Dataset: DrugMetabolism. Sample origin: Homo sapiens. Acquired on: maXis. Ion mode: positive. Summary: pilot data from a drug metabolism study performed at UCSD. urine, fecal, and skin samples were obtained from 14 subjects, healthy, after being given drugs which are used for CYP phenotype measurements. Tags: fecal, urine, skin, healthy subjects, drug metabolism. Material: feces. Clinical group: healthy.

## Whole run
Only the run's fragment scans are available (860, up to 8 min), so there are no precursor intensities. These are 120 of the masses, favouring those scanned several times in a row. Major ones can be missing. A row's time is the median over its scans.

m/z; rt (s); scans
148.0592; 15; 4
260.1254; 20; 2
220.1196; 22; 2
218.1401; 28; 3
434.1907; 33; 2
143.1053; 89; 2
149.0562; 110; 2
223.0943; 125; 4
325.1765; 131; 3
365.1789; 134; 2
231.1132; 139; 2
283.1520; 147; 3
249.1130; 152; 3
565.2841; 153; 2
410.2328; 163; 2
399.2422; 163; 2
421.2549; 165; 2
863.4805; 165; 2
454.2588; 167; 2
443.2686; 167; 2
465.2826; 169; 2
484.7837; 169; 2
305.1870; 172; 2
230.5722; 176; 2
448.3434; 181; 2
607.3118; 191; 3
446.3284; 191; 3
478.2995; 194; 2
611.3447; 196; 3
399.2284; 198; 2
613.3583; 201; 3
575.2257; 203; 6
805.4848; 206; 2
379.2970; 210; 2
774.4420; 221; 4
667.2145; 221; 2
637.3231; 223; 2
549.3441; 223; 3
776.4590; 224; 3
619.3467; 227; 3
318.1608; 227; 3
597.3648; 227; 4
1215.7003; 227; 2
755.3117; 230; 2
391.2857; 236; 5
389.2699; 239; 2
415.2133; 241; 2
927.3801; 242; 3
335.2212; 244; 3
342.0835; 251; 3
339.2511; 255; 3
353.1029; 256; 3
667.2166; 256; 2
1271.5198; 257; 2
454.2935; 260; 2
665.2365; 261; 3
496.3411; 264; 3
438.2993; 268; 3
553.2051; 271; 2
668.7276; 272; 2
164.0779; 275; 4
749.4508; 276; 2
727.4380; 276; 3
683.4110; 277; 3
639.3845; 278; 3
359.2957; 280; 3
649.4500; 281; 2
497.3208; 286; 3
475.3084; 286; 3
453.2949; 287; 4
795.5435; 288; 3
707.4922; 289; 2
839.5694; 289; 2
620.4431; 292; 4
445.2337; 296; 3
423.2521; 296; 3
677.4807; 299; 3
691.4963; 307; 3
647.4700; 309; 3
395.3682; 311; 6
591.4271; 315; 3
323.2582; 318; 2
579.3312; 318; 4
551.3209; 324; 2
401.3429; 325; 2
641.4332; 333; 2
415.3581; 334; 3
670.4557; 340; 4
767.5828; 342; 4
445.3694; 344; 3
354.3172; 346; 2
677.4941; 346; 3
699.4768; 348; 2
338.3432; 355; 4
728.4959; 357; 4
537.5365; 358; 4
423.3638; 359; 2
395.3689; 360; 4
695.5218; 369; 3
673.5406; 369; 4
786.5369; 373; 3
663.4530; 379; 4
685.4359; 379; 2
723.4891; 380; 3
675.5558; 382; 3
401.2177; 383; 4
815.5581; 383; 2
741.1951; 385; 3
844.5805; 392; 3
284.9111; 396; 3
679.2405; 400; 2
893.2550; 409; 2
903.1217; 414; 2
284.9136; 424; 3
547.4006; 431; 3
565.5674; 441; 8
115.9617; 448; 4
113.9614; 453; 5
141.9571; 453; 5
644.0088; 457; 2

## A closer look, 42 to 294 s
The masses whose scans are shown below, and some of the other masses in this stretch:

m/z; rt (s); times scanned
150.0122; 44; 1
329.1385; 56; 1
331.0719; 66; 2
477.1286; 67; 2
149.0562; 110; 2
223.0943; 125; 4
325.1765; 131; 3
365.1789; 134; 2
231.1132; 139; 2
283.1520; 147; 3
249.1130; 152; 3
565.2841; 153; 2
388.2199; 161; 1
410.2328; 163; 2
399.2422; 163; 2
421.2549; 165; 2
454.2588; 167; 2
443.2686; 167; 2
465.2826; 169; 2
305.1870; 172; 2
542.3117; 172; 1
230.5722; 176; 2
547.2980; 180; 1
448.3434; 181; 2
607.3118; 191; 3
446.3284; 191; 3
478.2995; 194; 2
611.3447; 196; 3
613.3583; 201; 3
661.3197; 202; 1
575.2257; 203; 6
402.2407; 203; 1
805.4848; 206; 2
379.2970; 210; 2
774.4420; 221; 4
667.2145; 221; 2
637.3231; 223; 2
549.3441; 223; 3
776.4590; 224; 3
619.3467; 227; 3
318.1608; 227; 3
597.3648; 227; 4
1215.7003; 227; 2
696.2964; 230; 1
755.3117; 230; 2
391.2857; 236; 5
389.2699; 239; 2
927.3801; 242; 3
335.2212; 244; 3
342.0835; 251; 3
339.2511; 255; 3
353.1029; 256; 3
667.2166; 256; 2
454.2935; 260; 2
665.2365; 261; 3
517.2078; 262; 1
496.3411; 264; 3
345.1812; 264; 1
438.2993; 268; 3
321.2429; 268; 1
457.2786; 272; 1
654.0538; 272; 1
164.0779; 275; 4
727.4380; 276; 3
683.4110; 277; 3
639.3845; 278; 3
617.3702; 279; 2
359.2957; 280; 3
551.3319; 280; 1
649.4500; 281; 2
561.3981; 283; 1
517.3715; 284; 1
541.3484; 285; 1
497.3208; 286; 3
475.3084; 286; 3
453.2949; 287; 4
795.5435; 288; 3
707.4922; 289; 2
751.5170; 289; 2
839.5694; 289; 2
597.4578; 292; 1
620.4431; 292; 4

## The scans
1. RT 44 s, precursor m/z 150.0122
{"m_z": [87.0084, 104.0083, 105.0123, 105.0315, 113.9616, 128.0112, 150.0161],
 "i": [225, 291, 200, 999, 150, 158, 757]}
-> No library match. Ranked ion formulas (unconfirmed): C6H4N3S+, score 0.63. If right, neutral C6H3N3S, [M+H]+.

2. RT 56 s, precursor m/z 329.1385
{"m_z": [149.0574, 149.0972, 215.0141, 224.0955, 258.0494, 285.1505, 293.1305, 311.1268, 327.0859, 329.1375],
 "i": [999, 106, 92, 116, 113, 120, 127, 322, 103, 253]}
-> Best ion formula, uncertain: C19H21O5+. Confidence 0.55.
Assigned peaks:
149.0574 C9H9O2+
311.1268 C19H19O4+ (loss of H2O)
329.1375 C19H21O5+ precursor

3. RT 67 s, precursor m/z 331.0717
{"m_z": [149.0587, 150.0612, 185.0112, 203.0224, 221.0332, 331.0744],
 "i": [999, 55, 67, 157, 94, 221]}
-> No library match. Ranked ion formulas (unconfirmed): C11H15N4O6S+, score 0.13.

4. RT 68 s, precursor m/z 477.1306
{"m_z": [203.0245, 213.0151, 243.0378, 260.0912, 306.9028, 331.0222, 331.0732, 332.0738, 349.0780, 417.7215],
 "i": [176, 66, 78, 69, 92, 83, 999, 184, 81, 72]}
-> Reads as metal adduct ion. A better scan would help confirm this. Confidence 0.72.

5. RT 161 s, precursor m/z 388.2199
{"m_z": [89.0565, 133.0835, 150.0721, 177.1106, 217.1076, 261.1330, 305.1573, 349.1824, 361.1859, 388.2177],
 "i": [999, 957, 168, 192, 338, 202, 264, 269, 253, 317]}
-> Best ion formula, uncertain: C15H34NO10+. The call may need more than this one scan. Some main peaks are unassigned, so the spectrum may be mixed.

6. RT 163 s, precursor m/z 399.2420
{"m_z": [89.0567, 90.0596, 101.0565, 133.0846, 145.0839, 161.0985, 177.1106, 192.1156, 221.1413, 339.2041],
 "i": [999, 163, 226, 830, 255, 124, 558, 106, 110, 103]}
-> Best ion formula, uncertain: C18H39O7S+. The call may need more than this one scan. Confidence 0.66.
Assigned peaks:
133.0846 C6H13O3+
145.0839 C7H13O3+
161.0985 C8H17OS+
177.1106 C8H17O4+

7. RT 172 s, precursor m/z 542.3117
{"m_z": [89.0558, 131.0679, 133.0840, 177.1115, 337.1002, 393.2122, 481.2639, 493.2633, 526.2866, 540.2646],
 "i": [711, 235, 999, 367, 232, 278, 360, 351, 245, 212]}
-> Best ion formula, uncertain: C24H48NO12+. This ion alone may not settle the call. Confidence 0.58.
Assigned peaks:
133.0840 C6H13O3+
177.1115 C8H17O4+
393.2122 C18H33O9+
481.2639 C22H41O11+ (loss of C2H7NO)
493.2633 C23H41O11+
526.2866 C23H44NO12+ (loss of CH4)

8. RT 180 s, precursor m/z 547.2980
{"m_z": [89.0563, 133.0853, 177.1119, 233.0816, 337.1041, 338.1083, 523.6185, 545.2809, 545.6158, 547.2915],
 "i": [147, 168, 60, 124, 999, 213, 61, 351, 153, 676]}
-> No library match. Ranked ion formulas (unconfirmed): C27H44N2NaO8+, score 0.08.

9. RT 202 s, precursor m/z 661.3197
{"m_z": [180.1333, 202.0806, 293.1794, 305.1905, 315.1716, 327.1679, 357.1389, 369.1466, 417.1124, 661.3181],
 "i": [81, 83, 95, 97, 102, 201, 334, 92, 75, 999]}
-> Likely formula C34H46N4O8 ([M+Na]+, ion C34H46N4NaO8+). This ion alone may not settle the call. Confidence 0.71.

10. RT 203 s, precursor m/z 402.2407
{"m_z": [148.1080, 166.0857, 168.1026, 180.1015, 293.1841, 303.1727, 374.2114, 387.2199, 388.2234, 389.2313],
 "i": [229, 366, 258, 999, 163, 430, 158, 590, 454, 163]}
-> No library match. Ranked ion formulas (unconfirmed): C19H36N3O4S+, score 0.12.

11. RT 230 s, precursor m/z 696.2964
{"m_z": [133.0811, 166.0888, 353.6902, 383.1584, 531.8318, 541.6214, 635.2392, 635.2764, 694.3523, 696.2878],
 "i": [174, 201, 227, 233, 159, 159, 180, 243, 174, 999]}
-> Best ion formula, uncertain: C32H48NaO15+. What was isolated is the M+1 isotope of that ion.

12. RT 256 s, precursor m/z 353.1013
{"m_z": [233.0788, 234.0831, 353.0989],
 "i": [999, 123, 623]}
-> Likely formula C18H18O6 ([M+Na]+, ion C18H18NaO6+). A better scan would help confirm this. Confidence 0.91.
Structure candidates for C18H18O6 [M+Na]+, most likely first:
14% 4-(2-hydroxybenzoyl)oxybutyl 2-hydroxybenzoate, O=C(OCCCCOC(=O)c1ccccc1O)c1ccccc1O (in silico)
5% 3-(2-hydroxybenzoyl)oxybutyl 2-hydroxybenzoate, CC(CCOC(=O)c1ccccc1O)OC(=O)c1ccccc1O
81% something else

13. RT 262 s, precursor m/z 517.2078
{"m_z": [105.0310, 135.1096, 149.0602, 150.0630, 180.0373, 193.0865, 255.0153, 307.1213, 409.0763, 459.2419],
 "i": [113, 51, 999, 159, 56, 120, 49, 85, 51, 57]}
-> Best ion formula, uncertain: C27H33O10+. Confidence 0.86. Class: Benzene and substituted derivatives. A better scan would help confirm this.
Assigned peaks:
149.0602 C9H9O2+
193.0865 C11H13O3+
Structure candidates for C27H32O10 [M+H]+, most likely first:
12% O=C(CCCC(=O)OCCOCCOC(=O)c1ccccc1)OCCOCCOC(=O)c1ccccc1 (in silico)
3% CC(C)(C(=O)OCCOCCOC(=O)c1ccccc1)C(=O)OCCOCCOC(=O)c1ccccc1 (in silico)
85% something else

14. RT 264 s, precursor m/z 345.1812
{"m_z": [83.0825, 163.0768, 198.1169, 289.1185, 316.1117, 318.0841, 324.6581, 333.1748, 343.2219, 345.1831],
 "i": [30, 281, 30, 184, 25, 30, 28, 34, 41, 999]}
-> Best ion formula, uncertain: C19H25N2O4+. A better scan would help confirm this.

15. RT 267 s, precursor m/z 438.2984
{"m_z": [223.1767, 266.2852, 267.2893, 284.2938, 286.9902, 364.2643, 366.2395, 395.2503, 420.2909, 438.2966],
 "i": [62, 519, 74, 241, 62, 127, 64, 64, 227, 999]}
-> Best ion formula, uncertain: C21H45NO6P+. Confidence 0.89.
Assigned peaks:
266.2852 C18H36N+
284.2938 C18H38NO+
366.2395 C17H37NO5P+ (loss of C4H8O)
395.2503 C19H40O6P+ (loss of C2H5N)
438.2966 C21H45NO6P+ precursor

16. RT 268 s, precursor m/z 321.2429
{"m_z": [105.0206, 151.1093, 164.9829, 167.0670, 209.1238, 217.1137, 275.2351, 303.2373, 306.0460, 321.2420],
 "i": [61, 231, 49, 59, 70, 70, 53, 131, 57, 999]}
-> Best ion formula, uncertain: C20H33O3+.

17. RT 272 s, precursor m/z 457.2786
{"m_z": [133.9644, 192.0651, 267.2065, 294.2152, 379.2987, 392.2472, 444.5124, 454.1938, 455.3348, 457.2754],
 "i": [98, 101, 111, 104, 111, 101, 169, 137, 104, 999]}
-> Best ion formula, uncertain: C22H42NaO8+. This ion alone may not settle the call.

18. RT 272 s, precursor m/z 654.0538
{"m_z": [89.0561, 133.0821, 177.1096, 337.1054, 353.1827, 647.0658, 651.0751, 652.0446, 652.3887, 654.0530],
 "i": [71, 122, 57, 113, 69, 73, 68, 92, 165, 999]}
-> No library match. No confident formula.

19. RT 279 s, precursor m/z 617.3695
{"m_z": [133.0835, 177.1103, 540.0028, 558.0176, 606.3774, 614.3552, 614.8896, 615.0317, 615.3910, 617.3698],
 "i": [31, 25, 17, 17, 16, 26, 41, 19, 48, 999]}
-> Best ion formula, uncertain: C28H57O14+. A better scan would help confirm this.

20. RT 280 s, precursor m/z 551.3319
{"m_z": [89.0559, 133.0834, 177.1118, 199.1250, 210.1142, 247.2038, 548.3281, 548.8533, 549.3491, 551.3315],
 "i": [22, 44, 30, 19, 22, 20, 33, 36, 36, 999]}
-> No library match. No confident formula.

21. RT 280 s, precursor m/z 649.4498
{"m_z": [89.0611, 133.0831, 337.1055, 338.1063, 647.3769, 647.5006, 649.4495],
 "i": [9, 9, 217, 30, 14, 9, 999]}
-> Best ion formula, uncertain: C32H66NaO11+. This ion alone may not settle the call.

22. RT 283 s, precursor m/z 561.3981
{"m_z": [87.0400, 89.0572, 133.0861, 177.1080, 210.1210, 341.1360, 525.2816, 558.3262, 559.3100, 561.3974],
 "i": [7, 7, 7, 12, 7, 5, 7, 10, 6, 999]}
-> Best ion formula, uncertain: C28H58NaO9+.

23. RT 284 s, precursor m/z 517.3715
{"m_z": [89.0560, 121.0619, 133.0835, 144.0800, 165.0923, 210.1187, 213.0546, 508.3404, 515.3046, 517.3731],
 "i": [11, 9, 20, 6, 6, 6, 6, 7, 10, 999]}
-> Best ion formula, uncertain: C26H54NaO8+. A better scan would help confirm this.

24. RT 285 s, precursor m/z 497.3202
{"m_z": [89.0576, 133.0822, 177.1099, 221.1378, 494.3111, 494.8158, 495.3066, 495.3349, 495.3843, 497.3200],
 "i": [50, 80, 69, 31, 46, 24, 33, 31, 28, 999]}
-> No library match. No confident formula. By mass alone: 89.0576 C4H9O2+.

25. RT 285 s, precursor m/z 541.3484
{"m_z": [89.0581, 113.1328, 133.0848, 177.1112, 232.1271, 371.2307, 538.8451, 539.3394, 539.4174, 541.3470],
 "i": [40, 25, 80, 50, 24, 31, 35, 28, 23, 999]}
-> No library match. No confident formula. By mass alone: 113.1328 C8H17+, 89.0581 C4H9O2+.

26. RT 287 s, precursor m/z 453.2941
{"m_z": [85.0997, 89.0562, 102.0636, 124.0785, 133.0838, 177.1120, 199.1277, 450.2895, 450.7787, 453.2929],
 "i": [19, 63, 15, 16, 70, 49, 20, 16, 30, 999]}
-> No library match. No confident formula. By mass alone: 85.0997 C6H13+.

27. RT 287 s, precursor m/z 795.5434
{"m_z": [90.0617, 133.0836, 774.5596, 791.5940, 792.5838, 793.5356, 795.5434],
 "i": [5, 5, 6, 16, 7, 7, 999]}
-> Best ion formula, uncertain: C39H80NaO14+. This ion alone may not settle the call.

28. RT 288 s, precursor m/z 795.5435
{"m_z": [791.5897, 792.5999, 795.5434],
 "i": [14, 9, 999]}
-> Best ion formula, uncertain: C39H80NaO14+. This ion alone may not settle the call.

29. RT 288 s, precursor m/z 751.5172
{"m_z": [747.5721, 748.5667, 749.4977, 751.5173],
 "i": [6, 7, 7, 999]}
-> The ion is C37H76NaO13+. This ion alone may not settle the call.

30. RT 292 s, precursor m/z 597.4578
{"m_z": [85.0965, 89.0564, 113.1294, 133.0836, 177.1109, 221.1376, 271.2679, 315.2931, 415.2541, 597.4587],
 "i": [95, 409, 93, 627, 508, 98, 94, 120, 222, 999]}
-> Likely formula C31H64O10 ([M+H]+, ion C31H65O10+).

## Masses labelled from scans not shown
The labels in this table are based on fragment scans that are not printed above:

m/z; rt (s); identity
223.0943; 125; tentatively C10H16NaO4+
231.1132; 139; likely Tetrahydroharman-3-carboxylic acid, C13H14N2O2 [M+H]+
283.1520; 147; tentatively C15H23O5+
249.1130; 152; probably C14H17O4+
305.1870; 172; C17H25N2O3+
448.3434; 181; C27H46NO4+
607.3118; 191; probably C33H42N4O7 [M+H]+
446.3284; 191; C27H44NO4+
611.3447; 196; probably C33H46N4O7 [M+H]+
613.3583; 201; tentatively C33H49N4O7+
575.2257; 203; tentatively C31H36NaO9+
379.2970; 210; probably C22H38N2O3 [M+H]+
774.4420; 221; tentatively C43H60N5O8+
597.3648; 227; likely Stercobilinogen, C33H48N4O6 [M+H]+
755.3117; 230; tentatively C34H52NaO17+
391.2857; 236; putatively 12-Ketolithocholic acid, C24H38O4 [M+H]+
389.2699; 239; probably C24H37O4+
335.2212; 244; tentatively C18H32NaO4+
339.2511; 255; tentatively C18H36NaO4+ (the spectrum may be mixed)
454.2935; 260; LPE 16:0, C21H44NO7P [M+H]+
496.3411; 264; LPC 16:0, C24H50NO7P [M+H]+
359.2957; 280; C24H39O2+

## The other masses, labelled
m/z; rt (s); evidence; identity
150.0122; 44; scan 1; not assigned
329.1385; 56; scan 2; tentatively C19H21O5+
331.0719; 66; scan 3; not assigned
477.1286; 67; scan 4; probably a metal adduct ion
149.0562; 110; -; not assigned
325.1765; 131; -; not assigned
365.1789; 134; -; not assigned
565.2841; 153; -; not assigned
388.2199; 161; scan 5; tentatively C15H34NO10+ (the spectrum may be mixed), in a PEG-type series, so probably a contaminant
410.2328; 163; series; probably an ethoxylated polymer, one of a series with steps of C2H4O
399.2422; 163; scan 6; tentatively C18H39O7S+, in a PEG-type series, so probably a contaminant
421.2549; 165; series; probably an ethoxylated polymer, one of a series with steps of C2H4O
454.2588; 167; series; probably an ethoxylated polymer, one of a series with steps of C2H4O
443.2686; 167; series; probably an ethoxylated polymer, one of a series with steps of C2H4O
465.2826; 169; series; probably an ethoxylated polymer, one of a series with steps of C2H4O
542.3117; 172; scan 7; tentatively C24H48NO12+, in a PEG-type series, so probably a contaminant
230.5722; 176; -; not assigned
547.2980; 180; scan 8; not assigned
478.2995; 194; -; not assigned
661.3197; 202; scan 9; probably C34H46N4O8 [M+Na]+
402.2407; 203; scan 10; not assigned
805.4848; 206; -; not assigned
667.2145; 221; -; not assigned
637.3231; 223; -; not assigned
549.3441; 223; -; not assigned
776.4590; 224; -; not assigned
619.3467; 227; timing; probably [M+Na]+ of the molecule that gives 597.3648 (likely Stercobilinogen)
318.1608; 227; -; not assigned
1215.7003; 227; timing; probably [2M+Na]+ of the molecule that gives 597.3648 (likely Stercobilinogen)
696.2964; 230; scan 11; perhaps an isotope peak of C32H48NaO15+
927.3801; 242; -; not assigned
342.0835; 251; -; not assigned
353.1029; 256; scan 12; probably C18H18O6 [M+Na]+
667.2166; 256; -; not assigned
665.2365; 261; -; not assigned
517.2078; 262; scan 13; tentatively C27H33O10+
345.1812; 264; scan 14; tentatively C19H25N2O4+
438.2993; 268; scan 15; tentatively C21H45NO6P+
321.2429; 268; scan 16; tentatively C20H33O3+
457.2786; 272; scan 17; tentatively C22H42NaO8+
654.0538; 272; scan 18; not assigned
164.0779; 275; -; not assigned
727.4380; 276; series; probably an ethoxylated polymer, one of a series with steps of C2H4O
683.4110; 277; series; probably an ethoxylated polymer, one of a series with steps of C2H4O
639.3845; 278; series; probably an ethoxylated polymer, one of a series with steps of C2H4O
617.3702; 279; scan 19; tentatively C28H57O14+, in a PEG-type series, so probably a contaminant
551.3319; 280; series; probably an ethoxylated polymer, one of a series with steps of C2H4O
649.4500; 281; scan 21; tentatively C32H66NaO11+
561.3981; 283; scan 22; tentatively C28H58NaO9+
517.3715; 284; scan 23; tentatively C26H54NaO8+
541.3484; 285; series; probably an ethoxylated polymer, one of a series with steps of C2H4O
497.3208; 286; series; probably an ethoxylated polymer, one of a series with steps of C2H4O
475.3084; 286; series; probably an ethoxylated polymer, one of a series with steps of C2H4O
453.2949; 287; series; probably an ethoxylated polymer, one of a series with steps of C2H4O
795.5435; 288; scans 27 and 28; tentatively C39H80NaO14+
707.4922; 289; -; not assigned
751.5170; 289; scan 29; probably C37H76NaO13+
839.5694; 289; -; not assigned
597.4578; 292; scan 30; probably C31H64O10 [M+H]+
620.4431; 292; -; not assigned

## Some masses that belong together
- At 227 s, 3 masses probably come from one molecule, likely Stercobilinogen (C33H48N4O6): 597.3648 [M+H]+, 619.3467 [M+Na]+ and 1215.7003 [2M+Na]+.